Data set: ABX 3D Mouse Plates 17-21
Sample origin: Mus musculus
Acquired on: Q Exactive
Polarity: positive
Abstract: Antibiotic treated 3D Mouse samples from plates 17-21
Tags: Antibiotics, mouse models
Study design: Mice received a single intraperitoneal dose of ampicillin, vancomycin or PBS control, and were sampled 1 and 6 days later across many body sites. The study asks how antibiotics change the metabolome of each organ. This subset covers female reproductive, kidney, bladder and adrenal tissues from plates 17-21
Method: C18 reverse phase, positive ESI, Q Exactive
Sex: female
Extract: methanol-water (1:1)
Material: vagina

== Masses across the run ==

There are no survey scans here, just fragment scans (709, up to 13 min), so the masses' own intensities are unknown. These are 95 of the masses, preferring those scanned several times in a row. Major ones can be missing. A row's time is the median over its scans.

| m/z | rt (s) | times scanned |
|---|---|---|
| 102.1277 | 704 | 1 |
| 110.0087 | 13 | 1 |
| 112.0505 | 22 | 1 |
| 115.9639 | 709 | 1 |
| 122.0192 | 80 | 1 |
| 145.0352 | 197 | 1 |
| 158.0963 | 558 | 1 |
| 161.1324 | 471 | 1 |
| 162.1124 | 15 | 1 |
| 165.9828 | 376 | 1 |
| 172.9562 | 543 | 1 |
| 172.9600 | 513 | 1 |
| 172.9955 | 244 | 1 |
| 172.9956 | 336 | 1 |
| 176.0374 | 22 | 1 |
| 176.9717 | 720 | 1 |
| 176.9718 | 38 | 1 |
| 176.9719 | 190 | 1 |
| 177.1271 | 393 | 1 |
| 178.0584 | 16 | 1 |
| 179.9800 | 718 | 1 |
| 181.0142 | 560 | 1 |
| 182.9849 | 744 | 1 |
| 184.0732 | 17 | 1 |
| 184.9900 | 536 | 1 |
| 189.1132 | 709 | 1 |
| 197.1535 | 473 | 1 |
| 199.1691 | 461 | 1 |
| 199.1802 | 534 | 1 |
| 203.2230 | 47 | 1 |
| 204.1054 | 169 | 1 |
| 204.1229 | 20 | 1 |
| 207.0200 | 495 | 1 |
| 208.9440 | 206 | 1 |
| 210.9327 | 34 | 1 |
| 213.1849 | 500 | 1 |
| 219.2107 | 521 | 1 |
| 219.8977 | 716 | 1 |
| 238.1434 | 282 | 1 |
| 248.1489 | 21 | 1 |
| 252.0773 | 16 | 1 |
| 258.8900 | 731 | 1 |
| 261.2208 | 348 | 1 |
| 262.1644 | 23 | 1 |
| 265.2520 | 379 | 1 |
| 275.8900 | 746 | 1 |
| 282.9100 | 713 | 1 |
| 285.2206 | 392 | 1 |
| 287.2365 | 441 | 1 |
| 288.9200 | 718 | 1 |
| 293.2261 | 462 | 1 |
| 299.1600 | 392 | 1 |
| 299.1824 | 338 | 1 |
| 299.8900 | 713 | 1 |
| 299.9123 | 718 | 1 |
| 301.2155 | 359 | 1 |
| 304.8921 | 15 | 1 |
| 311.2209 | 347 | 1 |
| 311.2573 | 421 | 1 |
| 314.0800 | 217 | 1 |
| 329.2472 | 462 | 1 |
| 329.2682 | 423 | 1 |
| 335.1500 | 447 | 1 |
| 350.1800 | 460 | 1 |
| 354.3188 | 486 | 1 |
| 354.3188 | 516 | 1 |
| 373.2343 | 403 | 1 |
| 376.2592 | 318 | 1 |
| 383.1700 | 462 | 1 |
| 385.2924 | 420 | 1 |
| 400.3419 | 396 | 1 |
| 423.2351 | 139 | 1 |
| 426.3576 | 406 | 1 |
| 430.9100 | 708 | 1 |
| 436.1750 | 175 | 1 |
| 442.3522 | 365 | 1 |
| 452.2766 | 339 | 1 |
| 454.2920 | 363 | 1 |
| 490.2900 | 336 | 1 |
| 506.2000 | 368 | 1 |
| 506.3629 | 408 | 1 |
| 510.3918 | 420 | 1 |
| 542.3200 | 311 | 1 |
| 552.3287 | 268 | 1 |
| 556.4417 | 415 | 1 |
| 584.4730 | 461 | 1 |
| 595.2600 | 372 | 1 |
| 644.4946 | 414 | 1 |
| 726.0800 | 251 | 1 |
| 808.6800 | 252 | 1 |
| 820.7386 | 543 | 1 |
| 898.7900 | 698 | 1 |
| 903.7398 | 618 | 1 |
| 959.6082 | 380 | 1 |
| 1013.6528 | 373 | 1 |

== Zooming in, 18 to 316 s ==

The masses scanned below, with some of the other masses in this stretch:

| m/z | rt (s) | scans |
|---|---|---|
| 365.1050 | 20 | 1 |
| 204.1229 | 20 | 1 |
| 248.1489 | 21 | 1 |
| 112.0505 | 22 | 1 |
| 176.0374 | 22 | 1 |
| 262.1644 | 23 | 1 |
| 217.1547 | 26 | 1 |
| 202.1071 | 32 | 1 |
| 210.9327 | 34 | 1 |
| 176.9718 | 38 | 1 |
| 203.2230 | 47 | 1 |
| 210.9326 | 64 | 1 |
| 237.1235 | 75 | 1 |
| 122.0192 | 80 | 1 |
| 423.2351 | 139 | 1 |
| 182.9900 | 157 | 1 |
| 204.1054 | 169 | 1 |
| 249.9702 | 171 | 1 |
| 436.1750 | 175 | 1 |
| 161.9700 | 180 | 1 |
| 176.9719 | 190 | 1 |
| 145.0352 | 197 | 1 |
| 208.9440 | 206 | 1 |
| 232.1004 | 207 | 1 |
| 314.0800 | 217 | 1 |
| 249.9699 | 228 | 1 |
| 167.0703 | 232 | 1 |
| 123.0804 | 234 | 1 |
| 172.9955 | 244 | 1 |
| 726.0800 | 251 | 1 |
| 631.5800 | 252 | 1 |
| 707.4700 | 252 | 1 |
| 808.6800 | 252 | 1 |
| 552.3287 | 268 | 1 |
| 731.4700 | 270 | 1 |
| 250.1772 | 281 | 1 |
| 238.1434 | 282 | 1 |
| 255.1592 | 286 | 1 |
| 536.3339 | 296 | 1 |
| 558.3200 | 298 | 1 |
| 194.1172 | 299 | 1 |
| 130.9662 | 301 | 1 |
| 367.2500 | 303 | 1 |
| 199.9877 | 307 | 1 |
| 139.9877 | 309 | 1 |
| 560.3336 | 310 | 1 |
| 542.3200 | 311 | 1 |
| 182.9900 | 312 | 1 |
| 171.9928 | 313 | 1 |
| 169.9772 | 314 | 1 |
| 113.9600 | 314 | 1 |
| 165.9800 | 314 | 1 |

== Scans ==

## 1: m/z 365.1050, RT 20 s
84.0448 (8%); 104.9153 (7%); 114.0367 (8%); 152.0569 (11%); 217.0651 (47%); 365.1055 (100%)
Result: Best ion formula, uncertain: C21H18ClN2O2+. (p = 0.51).
Peaks: 84.0448 C4H6NO+; 217.0651 C16H9O+; 365.1055 precursor

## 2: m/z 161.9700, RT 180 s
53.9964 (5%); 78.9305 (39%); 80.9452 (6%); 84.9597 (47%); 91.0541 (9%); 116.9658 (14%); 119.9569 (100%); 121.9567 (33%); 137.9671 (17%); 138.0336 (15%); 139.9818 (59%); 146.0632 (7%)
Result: Reads as inorganic or metal-containing ion. (p = 0.80)

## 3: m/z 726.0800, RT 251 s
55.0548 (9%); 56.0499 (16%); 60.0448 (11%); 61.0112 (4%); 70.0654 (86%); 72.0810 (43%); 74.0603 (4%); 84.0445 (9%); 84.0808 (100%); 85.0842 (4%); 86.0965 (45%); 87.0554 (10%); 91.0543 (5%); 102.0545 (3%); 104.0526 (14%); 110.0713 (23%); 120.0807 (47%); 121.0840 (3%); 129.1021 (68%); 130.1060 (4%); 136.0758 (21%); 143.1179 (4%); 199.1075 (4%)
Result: Small ions: 136.0758 C8H10NO+, 129.1021 C6H13N2O+, 120.0807 C8H10N+, 110.0713 C5H8N3+, 87.0554 C3H7N2O+, 86.0965 C5H12N+, 84.0808 C5H10N+, 84.0445 C4H6NO+, 72.0810 C4H10N+, 70.0654 C4H8N+, 60.0448 C2H6NO+, 56.0499 C3H6N+, 55.0548 C4H7+.

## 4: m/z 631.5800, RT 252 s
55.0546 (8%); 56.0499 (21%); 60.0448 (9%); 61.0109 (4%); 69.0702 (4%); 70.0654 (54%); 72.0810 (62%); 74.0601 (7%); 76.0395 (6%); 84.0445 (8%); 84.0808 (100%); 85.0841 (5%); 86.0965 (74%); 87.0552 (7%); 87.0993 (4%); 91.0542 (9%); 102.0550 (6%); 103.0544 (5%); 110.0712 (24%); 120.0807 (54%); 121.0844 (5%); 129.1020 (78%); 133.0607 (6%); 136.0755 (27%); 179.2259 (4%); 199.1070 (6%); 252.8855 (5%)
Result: Small ions: 136.0755 C8H10NO+, 129.1020 C6H13N2O+, 120.0807 C8H10N+, 110.0712 C5H8N3+, 103.0544 C8H7+, 102.0550 C4H8NO2+, 91.0542 C7H7+, 87.0552 C3H7N2O+, 86.0965 C5H12N+, 84.0808 C5H10N+, 84.0445 C4H6NO+, 76.0395 C2H6NO2+, 74.0601 C3H8NO+, 72.0810 C4H10N+, 70.0654 C4H8N+, 60.0448 C2H6NO+, 56.0499 C3H6N+, 55.0546 C4H7+. Ranked ion formulas (unconfirmed): C37H79N2O3S+ 0.19.

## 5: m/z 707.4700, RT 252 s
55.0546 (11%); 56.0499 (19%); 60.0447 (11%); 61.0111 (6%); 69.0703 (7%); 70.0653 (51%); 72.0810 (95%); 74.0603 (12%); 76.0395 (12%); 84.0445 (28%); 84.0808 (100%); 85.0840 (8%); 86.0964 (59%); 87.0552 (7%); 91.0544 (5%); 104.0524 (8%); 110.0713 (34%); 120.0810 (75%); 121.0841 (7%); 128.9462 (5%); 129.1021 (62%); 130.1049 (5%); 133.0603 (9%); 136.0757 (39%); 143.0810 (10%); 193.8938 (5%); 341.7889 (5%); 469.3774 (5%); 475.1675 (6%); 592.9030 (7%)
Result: Best ion formula, uncertain: C36H63N6O8+. (p = 0.54).
Peaks: 55.0546 C4H7+; 56.0499 C3H6N+; 60.0447 C2H6NO+; 69.0703 C5H9+; 70.0653 C4H8N+; 72.0810 C4H10N+; 74.0603 C3H8NO+; 76.0395 C2H6NO2+; 84.0445 C4H6NO+; 84.0808 C5H10N+; 86.0964 C5H12N+; 87.0552 C3H7N2O+; 91.0544 C7H7+; 110.0713 C5H8N3+; 120.0810 C8H10N+; 129.1021 C6H13N2O+; 133.0603 C4H9N2O3+; 136.0757 C8H10NO+; 143.0810 C6H11N2O2+

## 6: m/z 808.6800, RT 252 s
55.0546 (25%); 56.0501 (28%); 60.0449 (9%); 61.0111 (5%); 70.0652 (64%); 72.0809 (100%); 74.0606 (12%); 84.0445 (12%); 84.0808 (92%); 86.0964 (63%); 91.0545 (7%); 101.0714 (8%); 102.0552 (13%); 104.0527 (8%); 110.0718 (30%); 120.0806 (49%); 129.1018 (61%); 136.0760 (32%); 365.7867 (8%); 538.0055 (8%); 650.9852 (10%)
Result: Small ions: 136.0760 C8H10NO+, 129.1018 C6H13N2O+, 120.0806 C8H10N+, 102.0552 C4H8NO2+, 101.0714 C4H9N2O+, 91.0545 C7H7+, 86.0964 C5H12N+, 84.0808 C5H10N+, 84.0445 C4H6NO+, 74.0606 C3H8NO+, 72.0809 C4H10N+, 70.0652 C4H8N+, 60.0449 C2H6NO+, 56.0501 C3H6N+, 55.0546 C4H7+.

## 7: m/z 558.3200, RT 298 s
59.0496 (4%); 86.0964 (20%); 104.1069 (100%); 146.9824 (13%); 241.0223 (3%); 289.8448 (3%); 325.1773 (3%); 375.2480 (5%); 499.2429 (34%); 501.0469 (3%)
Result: Best ion formula, uncertain: C28H49NO8P+. A better scan would help confirm this. (p = 0.57).
Peaks: 59.0496 C3H7O+; 86.0964 C5H12N+; 104.1069 C5H14NO+

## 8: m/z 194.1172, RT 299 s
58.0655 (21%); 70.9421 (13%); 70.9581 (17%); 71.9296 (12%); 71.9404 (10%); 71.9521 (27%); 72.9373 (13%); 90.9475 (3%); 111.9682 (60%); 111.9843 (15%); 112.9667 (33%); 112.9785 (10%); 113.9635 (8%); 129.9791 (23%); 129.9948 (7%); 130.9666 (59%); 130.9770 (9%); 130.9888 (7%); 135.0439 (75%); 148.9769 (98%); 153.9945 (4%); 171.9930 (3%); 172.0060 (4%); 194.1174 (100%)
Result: Ion formula C11H16NO2+; adduct and structure open. Much of the strong signal is not assigned to this ion.

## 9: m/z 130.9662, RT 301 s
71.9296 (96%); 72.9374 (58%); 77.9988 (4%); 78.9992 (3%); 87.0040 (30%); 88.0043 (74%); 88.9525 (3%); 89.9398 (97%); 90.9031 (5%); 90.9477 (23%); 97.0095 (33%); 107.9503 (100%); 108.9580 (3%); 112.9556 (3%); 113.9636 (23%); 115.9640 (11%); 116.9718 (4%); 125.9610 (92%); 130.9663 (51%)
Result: Probably not a sample metabolite as such: iron adduct ion, FeC2H5NO2+. (p = 0.97)

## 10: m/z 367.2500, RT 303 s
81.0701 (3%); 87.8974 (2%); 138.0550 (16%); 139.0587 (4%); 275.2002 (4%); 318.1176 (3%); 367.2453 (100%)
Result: Small ions: 138.0550 C7H8NO2+, 81.0701 C6H9+.

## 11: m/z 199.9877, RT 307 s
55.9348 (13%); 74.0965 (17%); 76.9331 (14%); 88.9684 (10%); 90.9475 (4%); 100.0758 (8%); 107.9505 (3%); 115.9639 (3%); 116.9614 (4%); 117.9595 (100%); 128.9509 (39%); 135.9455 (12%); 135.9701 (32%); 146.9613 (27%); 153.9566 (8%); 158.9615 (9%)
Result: Reads as inorganic or metal-containing ion. (p = 0.80)

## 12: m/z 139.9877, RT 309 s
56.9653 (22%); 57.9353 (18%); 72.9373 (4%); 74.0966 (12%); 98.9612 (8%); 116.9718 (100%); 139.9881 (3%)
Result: Reads as inorganic or metal-containing ion. (p = 0.80)

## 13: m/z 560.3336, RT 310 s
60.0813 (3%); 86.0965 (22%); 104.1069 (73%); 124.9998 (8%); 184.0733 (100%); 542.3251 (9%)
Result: Likely formula C28H50NO8P ([M+H]+, ion C28H51NO8P+). (p = 0.98).
Peaks: 86.0965 C5H12N+; 104.1069 C5H14NO+; 124.9998 C2H6O4P+; 184.0733 C5H15NO4P+; 542.3251 C28H49NO7P+

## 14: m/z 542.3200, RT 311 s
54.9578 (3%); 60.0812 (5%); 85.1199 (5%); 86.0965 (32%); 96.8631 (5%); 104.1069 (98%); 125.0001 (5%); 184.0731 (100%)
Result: Small ions: 104.1069 C5H14NO+, 86.0965 C5H12N+, 60.0812 C3H10N+. Ranked ion formulas (unconfirmed): C26H50NNaO7P+ 0.14.

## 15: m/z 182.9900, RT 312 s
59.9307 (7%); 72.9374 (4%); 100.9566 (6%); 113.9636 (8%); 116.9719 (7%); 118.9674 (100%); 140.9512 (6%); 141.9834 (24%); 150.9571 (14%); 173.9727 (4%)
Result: Reads as inorganic or metal-containing ion. (p = 0.80)

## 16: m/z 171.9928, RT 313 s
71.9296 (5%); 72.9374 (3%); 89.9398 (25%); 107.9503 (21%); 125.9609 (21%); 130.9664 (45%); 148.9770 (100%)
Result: Reads as inorganic or metal-containing ion. (p = 0.80)

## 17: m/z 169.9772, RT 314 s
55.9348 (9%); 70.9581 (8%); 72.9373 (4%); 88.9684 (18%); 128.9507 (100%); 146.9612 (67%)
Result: Reads as inorganic or metal-containing ion. (p = 0.80)

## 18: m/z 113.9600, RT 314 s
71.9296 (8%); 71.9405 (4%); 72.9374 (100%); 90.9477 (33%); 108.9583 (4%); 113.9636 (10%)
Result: Reads as inorganic or metal-containing ion. (p = 0.80)

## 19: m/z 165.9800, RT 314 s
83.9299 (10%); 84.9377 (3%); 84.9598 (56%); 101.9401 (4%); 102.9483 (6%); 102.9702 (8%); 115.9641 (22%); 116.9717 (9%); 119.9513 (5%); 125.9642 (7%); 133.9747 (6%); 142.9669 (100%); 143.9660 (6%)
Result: Reads as inorganic or metal-containing ion. (p = 0.80)

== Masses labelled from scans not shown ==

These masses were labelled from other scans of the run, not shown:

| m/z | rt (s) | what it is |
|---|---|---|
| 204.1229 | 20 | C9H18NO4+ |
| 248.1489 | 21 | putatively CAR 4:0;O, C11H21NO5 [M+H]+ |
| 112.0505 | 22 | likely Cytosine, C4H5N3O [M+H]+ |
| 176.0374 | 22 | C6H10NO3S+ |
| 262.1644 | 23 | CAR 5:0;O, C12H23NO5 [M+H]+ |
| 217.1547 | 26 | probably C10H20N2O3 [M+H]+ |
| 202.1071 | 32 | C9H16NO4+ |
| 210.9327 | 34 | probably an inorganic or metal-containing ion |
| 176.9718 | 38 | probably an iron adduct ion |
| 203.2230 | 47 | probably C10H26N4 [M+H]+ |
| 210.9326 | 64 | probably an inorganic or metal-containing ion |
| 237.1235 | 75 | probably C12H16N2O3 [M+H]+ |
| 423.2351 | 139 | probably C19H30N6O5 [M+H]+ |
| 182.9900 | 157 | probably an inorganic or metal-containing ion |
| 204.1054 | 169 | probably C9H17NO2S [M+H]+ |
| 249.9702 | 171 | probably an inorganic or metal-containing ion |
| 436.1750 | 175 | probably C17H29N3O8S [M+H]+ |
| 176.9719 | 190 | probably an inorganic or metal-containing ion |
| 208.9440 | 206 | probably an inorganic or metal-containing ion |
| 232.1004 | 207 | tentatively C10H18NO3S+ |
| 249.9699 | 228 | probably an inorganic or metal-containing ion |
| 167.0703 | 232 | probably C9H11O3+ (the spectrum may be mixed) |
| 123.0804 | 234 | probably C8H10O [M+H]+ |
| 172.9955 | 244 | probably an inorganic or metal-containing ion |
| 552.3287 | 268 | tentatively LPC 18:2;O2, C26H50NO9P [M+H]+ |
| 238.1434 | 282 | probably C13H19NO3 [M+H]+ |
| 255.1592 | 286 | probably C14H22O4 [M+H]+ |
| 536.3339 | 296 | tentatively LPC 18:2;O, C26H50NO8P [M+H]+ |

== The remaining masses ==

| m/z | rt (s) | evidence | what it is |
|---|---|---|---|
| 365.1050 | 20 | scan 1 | tentatively C21H18ClN2O2+ |
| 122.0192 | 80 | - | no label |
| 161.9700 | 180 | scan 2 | probably an inorganic or metal-containing ion |
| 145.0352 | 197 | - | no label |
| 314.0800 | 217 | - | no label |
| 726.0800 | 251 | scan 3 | no label |
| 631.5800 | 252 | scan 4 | no label |
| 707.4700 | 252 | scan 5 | tentatively C36H63N6O8+ |
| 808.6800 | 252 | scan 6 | no label |
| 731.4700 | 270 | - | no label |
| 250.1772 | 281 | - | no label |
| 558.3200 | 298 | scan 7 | tentatively C28H49NO8P+ |
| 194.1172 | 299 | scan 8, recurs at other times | probably C11H16NO2+ (the spectrum may be mixed) (perhaps background, or a peak's tail) |
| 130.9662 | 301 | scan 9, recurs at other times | probably an iron adduct ion (perhaps background, or a peak's tail) |
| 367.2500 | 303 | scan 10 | no label |
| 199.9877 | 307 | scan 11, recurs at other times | probably an inorganic or metal-containing ion (perhaps background, or a peak's tail) |
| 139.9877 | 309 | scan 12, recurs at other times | probably an inorganic or metal-containing ion (perhaps background, or a peak's tail) |
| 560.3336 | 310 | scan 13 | probably C28H50NO8P [M+H]+ |
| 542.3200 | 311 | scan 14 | no label |
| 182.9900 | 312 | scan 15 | probably an inorganic or metal-containing ion |
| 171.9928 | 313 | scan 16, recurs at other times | probably an inorganic or metal-containing ion (perhaps background, or a peak's tail) |
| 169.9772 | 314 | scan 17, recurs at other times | probably an inorganic or metal-containing ion (perhaps background, or a peak's tail) |
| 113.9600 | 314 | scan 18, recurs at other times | probably an inorganic or metal-containing ion (perhaps background, or a peak's tail) |
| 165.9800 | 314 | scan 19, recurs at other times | probably an inorganic or metal-containing ion (perhaps background, or a peak's tail) |